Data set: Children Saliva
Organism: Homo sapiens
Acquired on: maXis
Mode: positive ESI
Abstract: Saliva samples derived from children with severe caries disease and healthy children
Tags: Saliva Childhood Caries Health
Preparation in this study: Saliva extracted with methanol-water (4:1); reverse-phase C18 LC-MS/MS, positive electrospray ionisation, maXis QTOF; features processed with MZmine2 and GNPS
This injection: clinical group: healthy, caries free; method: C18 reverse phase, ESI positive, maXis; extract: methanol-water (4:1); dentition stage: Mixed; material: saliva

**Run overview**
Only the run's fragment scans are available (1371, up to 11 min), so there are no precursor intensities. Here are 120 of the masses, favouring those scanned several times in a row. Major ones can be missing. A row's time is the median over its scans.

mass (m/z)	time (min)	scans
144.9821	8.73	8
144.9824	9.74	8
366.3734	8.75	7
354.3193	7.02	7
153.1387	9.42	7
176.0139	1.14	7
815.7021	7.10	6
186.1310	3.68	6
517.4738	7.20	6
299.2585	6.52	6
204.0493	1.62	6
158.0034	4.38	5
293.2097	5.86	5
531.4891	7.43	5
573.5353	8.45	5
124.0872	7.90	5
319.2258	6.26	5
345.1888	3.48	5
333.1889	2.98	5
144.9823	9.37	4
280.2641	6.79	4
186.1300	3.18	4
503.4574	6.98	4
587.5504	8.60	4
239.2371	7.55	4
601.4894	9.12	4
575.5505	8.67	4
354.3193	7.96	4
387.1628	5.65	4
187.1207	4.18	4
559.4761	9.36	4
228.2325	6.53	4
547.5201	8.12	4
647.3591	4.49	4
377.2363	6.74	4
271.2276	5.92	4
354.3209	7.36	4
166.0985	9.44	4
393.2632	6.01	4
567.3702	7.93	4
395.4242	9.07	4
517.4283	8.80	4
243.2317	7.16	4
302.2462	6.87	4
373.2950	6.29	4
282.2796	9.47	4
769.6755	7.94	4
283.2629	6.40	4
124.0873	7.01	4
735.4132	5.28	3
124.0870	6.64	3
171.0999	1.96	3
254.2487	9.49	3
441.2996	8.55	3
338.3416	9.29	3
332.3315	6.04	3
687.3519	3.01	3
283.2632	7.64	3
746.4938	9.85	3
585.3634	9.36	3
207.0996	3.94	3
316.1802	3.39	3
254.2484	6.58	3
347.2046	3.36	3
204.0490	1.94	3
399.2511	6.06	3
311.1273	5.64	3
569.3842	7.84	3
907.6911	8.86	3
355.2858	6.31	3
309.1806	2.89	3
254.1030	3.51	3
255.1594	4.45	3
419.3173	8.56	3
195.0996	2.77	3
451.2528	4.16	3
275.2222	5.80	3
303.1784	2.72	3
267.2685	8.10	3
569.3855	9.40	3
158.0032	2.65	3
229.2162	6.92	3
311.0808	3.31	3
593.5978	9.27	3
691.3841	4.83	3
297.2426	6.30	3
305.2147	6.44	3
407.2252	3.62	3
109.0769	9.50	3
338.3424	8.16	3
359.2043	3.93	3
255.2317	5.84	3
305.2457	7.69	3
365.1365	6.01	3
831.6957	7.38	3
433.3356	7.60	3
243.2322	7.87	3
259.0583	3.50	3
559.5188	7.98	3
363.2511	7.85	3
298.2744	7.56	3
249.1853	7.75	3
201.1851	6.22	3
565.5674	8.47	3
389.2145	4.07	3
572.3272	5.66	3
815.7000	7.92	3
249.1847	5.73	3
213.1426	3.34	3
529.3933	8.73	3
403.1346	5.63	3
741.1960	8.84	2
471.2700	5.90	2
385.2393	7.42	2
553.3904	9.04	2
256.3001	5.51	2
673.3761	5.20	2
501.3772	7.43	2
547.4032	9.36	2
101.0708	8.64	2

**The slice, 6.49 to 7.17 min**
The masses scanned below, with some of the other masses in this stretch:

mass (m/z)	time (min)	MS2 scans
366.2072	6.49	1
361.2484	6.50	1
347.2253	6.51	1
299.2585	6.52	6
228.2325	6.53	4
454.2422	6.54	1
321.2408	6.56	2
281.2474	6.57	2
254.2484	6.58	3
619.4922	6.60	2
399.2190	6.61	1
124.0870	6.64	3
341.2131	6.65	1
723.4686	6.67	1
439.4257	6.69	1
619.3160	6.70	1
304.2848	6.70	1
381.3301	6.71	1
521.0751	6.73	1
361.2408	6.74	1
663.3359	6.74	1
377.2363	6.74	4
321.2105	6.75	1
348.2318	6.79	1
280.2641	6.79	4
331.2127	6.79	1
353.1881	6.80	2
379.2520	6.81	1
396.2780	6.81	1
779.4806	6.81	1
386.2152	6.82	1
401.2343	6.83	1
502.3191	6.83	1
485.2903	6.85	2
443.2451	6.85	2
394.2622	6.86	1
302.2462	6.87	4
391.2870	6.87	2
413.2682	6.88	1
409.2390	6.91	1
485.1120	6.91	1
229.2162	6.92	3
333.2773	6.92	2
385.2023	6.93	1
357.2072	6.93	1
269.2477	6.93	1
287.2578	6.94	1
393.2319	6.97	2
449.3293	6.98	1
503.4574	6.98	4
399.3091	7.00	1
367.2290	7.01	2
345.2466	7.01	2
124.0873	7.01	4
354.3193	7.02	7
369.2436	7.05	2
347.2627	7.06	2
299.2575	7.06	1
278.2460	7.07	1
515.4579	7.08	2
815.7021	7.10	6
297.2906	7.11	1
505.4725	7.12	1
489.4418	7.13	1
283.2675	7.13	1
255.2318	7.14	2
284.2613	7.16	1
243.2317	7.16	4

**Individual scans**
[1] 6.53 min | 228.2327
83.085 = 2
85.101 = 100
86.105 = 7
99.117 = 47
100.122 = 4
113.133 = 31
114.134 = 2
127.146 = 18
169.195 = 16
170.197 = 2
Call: Ion formula C14H30NO+; adduct and structure open. Estimated probability 1.00.
Peak assignments:
  m/z 169.195 C12H25+
  m/z 113.133 C8H17+
  m/z 99.117 C7H15+
  m/z 85.101 C6H13+

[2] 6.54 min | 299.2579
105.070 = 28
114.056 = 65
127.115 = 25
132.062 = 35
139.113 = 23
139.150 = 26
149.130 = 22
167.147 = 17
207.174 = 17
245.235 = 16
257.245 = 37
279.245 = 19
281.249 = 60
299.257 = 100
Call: Ion C18H35O3+, likely [M+H]+ of C18H34O3; structure open. Some main peaks are unassigned, so the spectrum may be mixed.

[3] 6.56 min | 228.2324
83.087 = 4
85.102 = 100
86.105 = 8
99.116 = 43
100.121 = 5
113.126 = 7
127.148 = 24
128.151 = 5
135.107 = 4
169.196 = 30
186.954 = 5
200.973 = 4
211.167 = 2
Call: Ion formula C14H30NO+; adduct and structure open. This scan alone may not settle the call. Estimated probability 0.94.
Peak assignments:
  m/z 127.148 C9H19+
  m/z 99.116 C7H15+
  m/z 85.102 C6H13+

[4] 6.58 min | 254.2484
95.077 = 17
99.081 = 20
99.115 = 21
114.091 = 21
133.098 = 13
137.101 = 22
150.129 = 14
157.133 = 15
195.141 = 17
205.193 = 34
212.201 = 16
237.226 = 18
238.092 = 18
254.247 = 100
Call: Ion formula probably C16H32NO+.

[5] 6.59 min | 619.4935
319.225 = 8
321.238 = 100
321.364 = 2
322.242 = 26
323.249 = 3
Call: Comes out with scan 2, and together they fit one molecule, C18H34O3, as [M+H]+ there and [2M+Na]+ here. That would make the ion C36H68NaO6+.
Peak assignments:
  m/z 321.238 C18H34NaO3+

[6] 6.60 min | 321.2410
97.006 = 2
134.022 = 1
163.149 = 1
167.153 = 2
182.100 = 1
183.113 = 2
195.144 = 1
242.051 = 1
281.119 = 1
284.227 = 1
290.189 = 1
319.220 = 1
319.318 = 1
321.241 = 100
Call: Comes out with scan 2, and the two masses fit one molecule, C18H34O3, as [M+H]+ there and [M+Na]+ here. The ion is then C18H34NaO3+.

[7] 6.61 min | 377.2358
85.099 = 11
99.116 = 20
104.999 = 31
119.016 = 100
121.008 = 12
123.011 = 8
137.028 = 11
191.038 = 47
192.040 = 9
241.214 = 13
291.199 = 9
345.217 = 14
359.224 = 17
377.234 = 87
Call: Ion formula probably C19H37O5S+. Estimated probability 0.57.
Peak assignments:
  m/z 377.234 C19H37O5S+ precursor
  m/z 359.224 C19H35O4S+
  m/z 291.199 C15H31O3S+
  m/z 241.214 C15H29O2+
  m/z 191.038 C7H11O4S+
  m/z 123.011 C3H7O3S+
  m/z 119.016 C4H7O2S+
  m/z 99.116 C7H15+

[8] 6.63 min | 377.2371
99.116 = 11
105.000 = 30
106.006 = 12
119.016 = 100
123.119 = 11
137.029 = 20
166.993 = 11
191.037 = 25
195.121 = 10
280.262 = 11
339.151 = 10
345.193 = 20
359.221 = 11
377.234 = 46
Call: Ion formula probably C19H37O5S+. This scan alone may not settle the call. Estimated probability 0.71.
Peak assignments:
  m/z 377.234 C19H37O5S+ precursor
  m/z 191.037 C7H11O4S+
  m/z 119.016 C4H7O2S+
  m/z 105.000 C3H5O2S+
  m/z 99.116 C7H15+

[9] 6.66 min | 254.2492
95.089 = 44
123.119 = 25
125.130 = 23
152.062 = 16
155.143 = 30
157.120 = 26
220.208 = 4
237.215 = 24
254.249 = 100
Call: Ion formula C16H32NO+; adduct and structure open. This scan alone may not settle the call.

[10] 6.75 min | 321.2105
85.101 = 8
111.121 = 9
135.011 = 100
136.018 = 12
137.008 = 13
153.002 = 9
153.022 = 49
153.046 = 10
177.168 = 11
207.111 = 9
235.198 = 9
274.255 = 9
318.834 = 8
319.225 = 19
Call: Ion formula probably C16H33O4S+. Another ion of the same compound would help confirm this. Estimated probability 0.61.
Peak assignments:
  m/z 153.022 C4H9O4S+
  m/z 135.011 C4H7O3S+
  m/z 85.101 C6H13+

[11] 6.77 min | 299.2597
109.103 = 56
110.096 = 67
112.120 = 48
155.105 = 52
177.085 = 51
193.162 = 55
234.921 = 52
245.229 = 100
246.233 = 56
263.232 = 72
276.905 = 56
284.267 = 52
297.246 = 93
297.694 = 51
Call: Ion formula C18H35O3+; adduct and structure open. This scan alone may not settle the call. Some main peaks are unassigned, so the spectrum may be mixed.

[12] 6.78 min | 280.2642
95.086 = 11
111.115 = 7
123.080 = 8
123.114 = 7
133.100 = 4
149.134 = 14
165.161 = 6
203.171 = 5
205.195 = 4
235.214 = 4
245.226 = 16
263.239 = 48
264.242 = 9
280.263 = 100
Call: Ion formula C18H34NO+; adduct and structure open. This scan alone may not settle the call.

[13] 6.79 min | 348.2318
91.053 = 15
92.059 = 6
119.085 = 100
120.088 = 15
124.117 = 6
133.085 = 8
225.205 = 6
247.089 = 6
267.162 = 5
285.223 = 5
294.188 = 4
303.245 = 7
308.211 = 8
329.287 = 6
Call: Ranked ion formulas (unconfirmed): C24H30NO+ 0.77. If right, neutral C24H29NO, [M+H]+. Under C24H30NO+: assigned ions: 119.085 C9H11+, 91.053 C7H7+.

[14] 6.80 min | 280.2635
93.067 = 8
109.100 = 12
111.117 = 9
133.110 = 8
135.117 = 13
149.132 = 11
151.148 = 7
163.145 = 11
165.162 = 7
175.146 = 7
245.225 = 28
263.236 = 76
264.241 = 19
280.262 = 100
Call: Ion formula C18H34NO+; adduct and structure open. Estimated probability 1.00.
Peak assignments:
  m/z 280.262 C18H34NO+ precursor
  m/z 263.236 C18H31O+
  m/z 245.225 C18H29+
  m/z 151.148 C11H19+
  m/z 149.132 C11H17+
  m/z 135.117 C10H15+
  m/z 111.117 C8H15+
  m/z 109.100 C8H13+

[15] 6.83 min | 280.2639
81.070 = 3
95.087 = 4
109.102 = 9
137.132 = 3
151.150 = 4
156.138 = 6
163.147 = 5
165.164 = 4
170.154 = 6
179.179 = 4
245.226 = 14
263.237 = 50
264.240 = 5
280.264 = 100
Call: Probably FA 18:2 amide, C18H33NO, as [M+H]+. Estimated probability 0.73.
Peak assignments:
  m/z 280.264 C18H34NO+ precursor
  m/z 263.237 C18H31O+
  m/z 245.226 C18H29+
  m/z 179.179 C13H23+
  m/z 170.154 C10H20NO+
  m/z 165.164 C12H21+
  m/z 163.147 C12H19+
  m/z 156.138 C9H18NO+
  m/z 137.132 C10H17+
  m/z 109.102 C8H13+
  m/z 81.070 C6H9+

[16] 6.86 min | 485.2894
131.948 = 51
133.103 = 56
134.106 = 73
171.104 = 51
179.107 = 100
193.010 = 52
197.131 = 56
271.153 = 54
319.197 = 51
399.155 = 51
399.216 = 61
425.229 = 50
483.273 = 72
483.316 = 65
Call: Ion formula probably C29H41O6+. This scan alone may not settle the call. Some main peaks are unassigned, so the spectrum may be mixed.

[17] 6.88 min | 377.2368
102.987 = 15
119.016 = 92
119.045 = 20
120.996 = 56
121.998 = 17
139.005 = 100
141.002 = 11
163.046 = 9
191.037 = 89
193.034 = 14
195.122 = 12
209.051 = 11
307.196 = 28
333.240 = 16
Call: Ion C19H37O5S+, likely [M+H]+ of C19H36O5S; structure open. Estimated probability 0.73.
Peak assignments:
  m/z 307.196 C15H31O4S+
  m/z 195.122 C8H19O5+
  m/z 191.037 C7H11O4S+
  m/z 139.005 C3H7O4S+
  m/z 120.996 C3H5O3S+
  m/z 119.016 C4H7O2S+

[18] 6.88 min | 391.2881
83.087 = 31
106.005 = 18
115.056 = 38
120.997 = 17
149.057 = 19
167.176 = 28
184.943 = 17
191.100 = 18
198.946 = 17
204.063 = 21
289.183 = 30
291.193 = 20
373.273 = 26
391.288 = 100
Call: Unassigned.

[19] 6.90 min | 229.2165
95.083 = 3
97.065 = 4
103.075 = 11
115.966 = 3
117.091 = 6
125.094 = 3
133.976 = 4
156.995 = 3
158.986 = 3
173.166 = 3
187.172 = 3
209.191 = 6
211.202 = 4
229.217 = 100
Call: Ion C14H29O2+, likely [M+H]+ of C14H28O2; structure open.

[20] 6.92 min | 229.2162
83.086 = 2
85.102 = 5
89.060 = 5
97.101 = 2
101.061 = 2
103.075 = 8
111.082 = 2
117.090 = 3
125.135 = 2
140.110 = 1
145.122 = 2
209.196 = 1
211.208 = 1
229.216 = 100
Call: Ion formula C14H29O2+; adduct and structure open. Estimated probability 1.00.
Peak assignments:
  m/z 229.216 C14H29O2+ precursor
  m/z 145.122 C8H17O2+
  m/z 103.075 C5H11O2+
  m/z 101.061 C5H9O2+
  m/z 97.101 C7H13+
  m/z 85.102 C6H13+
  m/z 83.086 C6H11+
Candidates for C14H28O2 [M+H]+, with the chance of each:
  Ethyl dodecanoate, CCCCCCCCCCCC(=O)OCC (16%)
  Methyl tridecanoate, CCCCCCCCCCCCC(=O)OC (6%)
  not listed (78%)

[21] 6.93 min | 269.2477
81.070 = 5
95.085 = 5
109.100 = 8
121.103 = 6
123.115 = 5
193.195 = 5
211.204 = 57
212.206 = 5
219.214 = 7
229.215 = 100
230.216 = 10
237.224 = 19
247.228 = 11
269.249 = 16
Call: Ion C17H33O2+, likely [M+H]+ of C17H32O2; structure open. This scan alone may not settle the call. Estimated probability 0.72.
Peak assignments:
  m/z 269.249 C17H33O2+ precursor
  m/z 229.215 C14H29O2+
  m/z 211.204 C14H27O+
  m/z 193.195 C14H25+
  m/z 109.100 C8H13+
  m/z 95.085 C7H11+
  m/z 81.070 C6H9+

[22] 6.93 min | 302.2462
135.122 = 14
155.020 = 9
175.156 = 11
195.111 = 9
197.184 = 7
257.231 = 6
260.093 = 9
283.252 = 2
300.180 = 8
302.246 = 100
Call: Comes out with scan 15, and together they fit one molecule, C18H33NO, as [M+H]+ there and [M+Na]+ here. From this scan alone: Ion formula probably C20H32NO+. This scan alone may not settle the call.

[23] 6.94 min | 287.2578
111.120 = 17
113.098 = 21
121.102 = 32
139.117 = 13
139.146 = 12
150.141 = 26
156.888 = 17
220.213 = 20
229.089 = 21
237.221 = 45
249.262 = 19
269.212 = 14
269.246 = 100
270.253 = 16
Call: Ion formula probably C17H35O3+. Estimated probability 0.72.
Peak assignments:
  m/z 269.246 C17H33O2+
  m/z 237.221 C16H29O+
  m/z 121.102 C9H13+
Candidates for C17H34O3 [M+H]+, with the chance of each:
  methyl 11-hydroxyhexadecanoate, CCCCCC(O)CCCCCCCCCC(=O)OC (4%)
  12-hydroxyheptadecanoic acid, CCCCCC(O)CCCCCCCCCCC(=O)O (4%)
  Methyl 16-hydroxyhexadecanoate, COC(=O)CCCCCCCCCCCCCCCO (4%)
  not listed (88%)

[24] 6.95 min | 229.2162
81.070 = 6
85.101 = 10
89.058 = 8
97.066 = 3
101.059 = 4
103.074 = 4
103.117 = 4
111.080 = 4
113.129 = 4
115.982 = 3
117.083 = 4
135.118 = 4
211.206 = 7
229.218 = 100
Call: Neutral losses: H2O to 211.206. Low-mass fragments fit 85.101 C6H13+.

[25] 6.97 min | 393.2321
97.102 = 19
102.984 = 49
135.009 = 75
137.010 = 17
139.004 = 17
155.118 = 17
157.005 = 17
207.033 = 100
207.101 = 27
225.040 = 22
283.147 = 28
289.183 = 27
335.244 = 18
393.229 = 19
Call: Low-mass fragments fit 155.118 C8H15N2O+, 97.102 C7H13+.

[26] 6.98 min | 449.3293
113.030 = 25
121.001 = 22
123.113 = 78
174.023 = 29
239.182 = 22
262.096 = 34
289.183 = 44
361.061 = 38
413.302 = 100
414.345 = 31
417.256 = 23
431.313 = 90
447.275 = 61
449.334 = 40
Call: Ion formula probably C27H45O5+. This scan alone may not settle the call. Some main peaks are unassigned, so the spectrum may be mixed.

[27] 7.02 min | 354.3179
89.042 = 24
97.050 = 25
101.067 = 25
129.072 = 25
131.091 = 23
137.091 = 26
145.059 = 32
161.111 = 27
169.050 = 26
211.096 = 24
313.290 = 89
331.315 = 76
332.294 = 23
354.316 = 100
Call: Low-mass fragments fit 97.050 C3H5N4+.

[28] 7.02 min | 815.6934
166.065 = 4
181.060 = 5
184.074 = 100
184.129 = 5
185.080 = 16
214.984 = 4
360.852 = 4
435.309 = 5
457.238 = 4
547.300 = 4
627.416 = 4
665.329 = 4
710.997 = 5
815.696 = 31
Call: Tentatively the lipid SM 42:2;O2 (C47H93N2O6P, [M+H]+). The selected precursor is its M+2 isotope peak. Estimated probability 0.68.

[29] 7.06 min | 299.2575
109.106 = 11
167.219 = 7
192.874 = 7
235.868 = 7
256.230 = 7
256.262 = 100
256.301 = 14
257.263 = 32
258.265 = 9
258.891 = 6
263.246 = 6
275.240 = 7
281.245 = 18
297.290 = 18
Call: Ion formula probably C18H35O3+. This scan alone may not settle the call. Some main peaks are unassigned, so the spectrum may be mixed.

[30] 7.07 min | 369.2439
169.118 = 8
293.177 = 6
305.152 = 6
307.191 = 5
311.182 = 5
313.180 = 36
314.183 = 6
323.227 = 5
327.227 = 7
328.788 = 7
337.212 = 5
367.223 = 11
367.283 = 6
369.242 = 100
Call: Ion formula C19H38NaO3S+; adduct and structure open. Another ion of the same compound would help confirm this.

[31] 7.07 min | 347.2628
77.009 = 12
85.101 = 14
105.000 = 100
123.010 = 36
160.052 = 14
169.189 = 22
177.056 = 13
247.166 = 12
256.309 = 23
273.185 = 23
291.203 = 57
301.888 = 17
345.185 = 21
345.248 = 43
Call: Ion formula C19H39O3S+; adduct and structure open. This scan alone may not settle the call.

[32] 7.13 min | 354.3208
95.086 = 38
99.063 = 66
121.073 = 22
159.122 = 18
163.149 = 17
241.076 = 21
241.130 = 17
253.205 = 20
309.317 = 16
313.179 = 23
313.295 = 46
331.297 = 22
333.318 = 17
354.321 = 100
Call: Low-mass fragments fit 95.086 C7H11+.

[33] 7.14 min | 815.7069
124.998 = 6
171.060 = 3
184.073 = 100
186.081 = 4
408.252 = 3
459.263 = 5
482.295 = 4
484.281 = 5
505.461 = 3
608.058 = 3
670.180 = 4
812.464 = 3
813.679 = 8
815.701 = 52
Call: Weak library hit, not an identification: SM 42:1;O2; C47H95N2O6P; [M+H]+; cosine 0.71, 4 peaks.

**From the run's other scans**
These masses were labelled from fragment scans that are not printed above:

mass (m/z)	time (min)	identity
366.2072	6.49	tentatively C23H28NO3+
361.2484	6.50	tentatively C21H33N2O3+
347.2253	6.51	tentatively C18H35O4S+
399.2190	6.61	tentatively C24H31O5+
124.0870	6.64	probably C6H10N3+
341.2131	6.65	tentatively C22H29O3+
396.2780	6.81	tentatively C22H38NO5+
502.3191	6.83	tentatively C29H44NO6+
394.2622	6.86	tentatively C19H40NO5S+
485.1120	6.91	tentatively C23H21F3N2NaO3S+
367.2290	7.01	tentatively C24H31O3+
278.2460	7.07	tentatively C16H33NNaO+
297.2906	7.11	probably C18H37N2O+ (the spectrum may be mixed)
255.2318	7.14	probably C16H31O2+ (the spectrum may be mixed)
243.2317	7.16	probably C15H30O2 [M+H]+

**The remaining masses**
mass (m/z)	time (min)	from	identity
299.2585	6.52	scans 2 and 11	probably C18H34O3 [M+H]+ (the spectrum may be mixed)
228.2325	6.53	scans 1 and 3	C14H30NO+
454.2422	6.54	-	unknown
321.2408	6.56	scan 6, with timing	probably [M+Na]+ of the molecule that gives 299.2585 (C18H34O3)
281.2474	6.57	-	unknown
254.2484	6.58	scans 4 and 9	tentatively C16H32NO+
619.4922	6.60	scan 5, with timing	probably [2M+Na]+ of the molecule that gives 299.2585 (C18H34O3)
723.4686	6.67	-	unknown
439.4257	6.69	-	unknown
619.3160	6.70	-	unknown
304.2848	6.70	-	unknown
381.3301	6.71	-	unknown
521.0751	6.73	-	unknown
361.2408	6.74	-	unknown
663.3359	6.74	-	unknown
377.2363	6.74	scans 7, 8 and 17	probably C19H36O5S [M+H]+
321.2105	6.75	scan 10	tentatively C16H33O4S+
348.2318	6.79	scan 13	unknown
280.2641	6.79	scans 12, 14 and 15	likely FA 18:2 amide, C18H33NO [M+H]+
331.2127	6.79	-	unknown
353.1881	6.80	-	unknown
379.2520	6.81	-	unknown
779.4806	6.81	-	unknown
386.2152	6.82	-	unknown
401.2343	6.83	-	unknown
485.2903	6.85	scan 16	tentatively C29H41O6+ (the spectrum may be mixed)
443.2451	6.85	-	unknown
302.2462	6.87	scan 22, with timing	tentatively C20H32NO+, though it may just be [M+Na]+ of the molecule that gives 280.2641 (likely FA 18:2 amide)
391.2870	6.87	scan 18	unknown
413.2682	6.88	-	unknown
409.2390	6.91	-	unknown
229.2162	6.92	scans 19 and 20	probably C14H28O2 [M+H]+
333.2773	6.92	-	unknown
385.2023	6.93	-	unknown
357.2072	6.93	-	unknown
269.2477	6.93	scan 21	probably C17H32O2 [M+H]+
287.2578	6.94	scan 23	tentatively C17H35O3+
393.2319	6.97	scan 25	unknown
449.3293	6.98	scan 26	tentatively C27H45O5+ (the spectrum may be mixed)
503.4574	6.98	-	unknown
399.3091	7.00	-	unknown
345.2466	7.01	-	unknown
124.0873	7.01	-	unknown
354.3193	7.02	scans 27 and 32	unknown
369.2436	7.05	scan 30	probably C19H38NaO3S+
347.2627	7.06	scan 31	probably C19H39O3S+
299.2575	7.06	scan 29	tentatively C18H35O3+ (the spectrum may be mixed)
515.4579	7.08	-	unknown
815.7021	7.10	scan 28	perhaps an isotope peak of C47H94N2O6P+
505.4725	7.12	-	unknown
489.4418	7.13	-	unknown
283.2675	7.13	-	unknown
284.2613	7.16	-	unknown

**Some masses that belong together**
- At 6.52 min, 3 masses probably come from one molecule, C18H34O3: 299.2585 [M+H]+, 321.2408 [M+Na]+ and 619.4922 [2M+Na]+.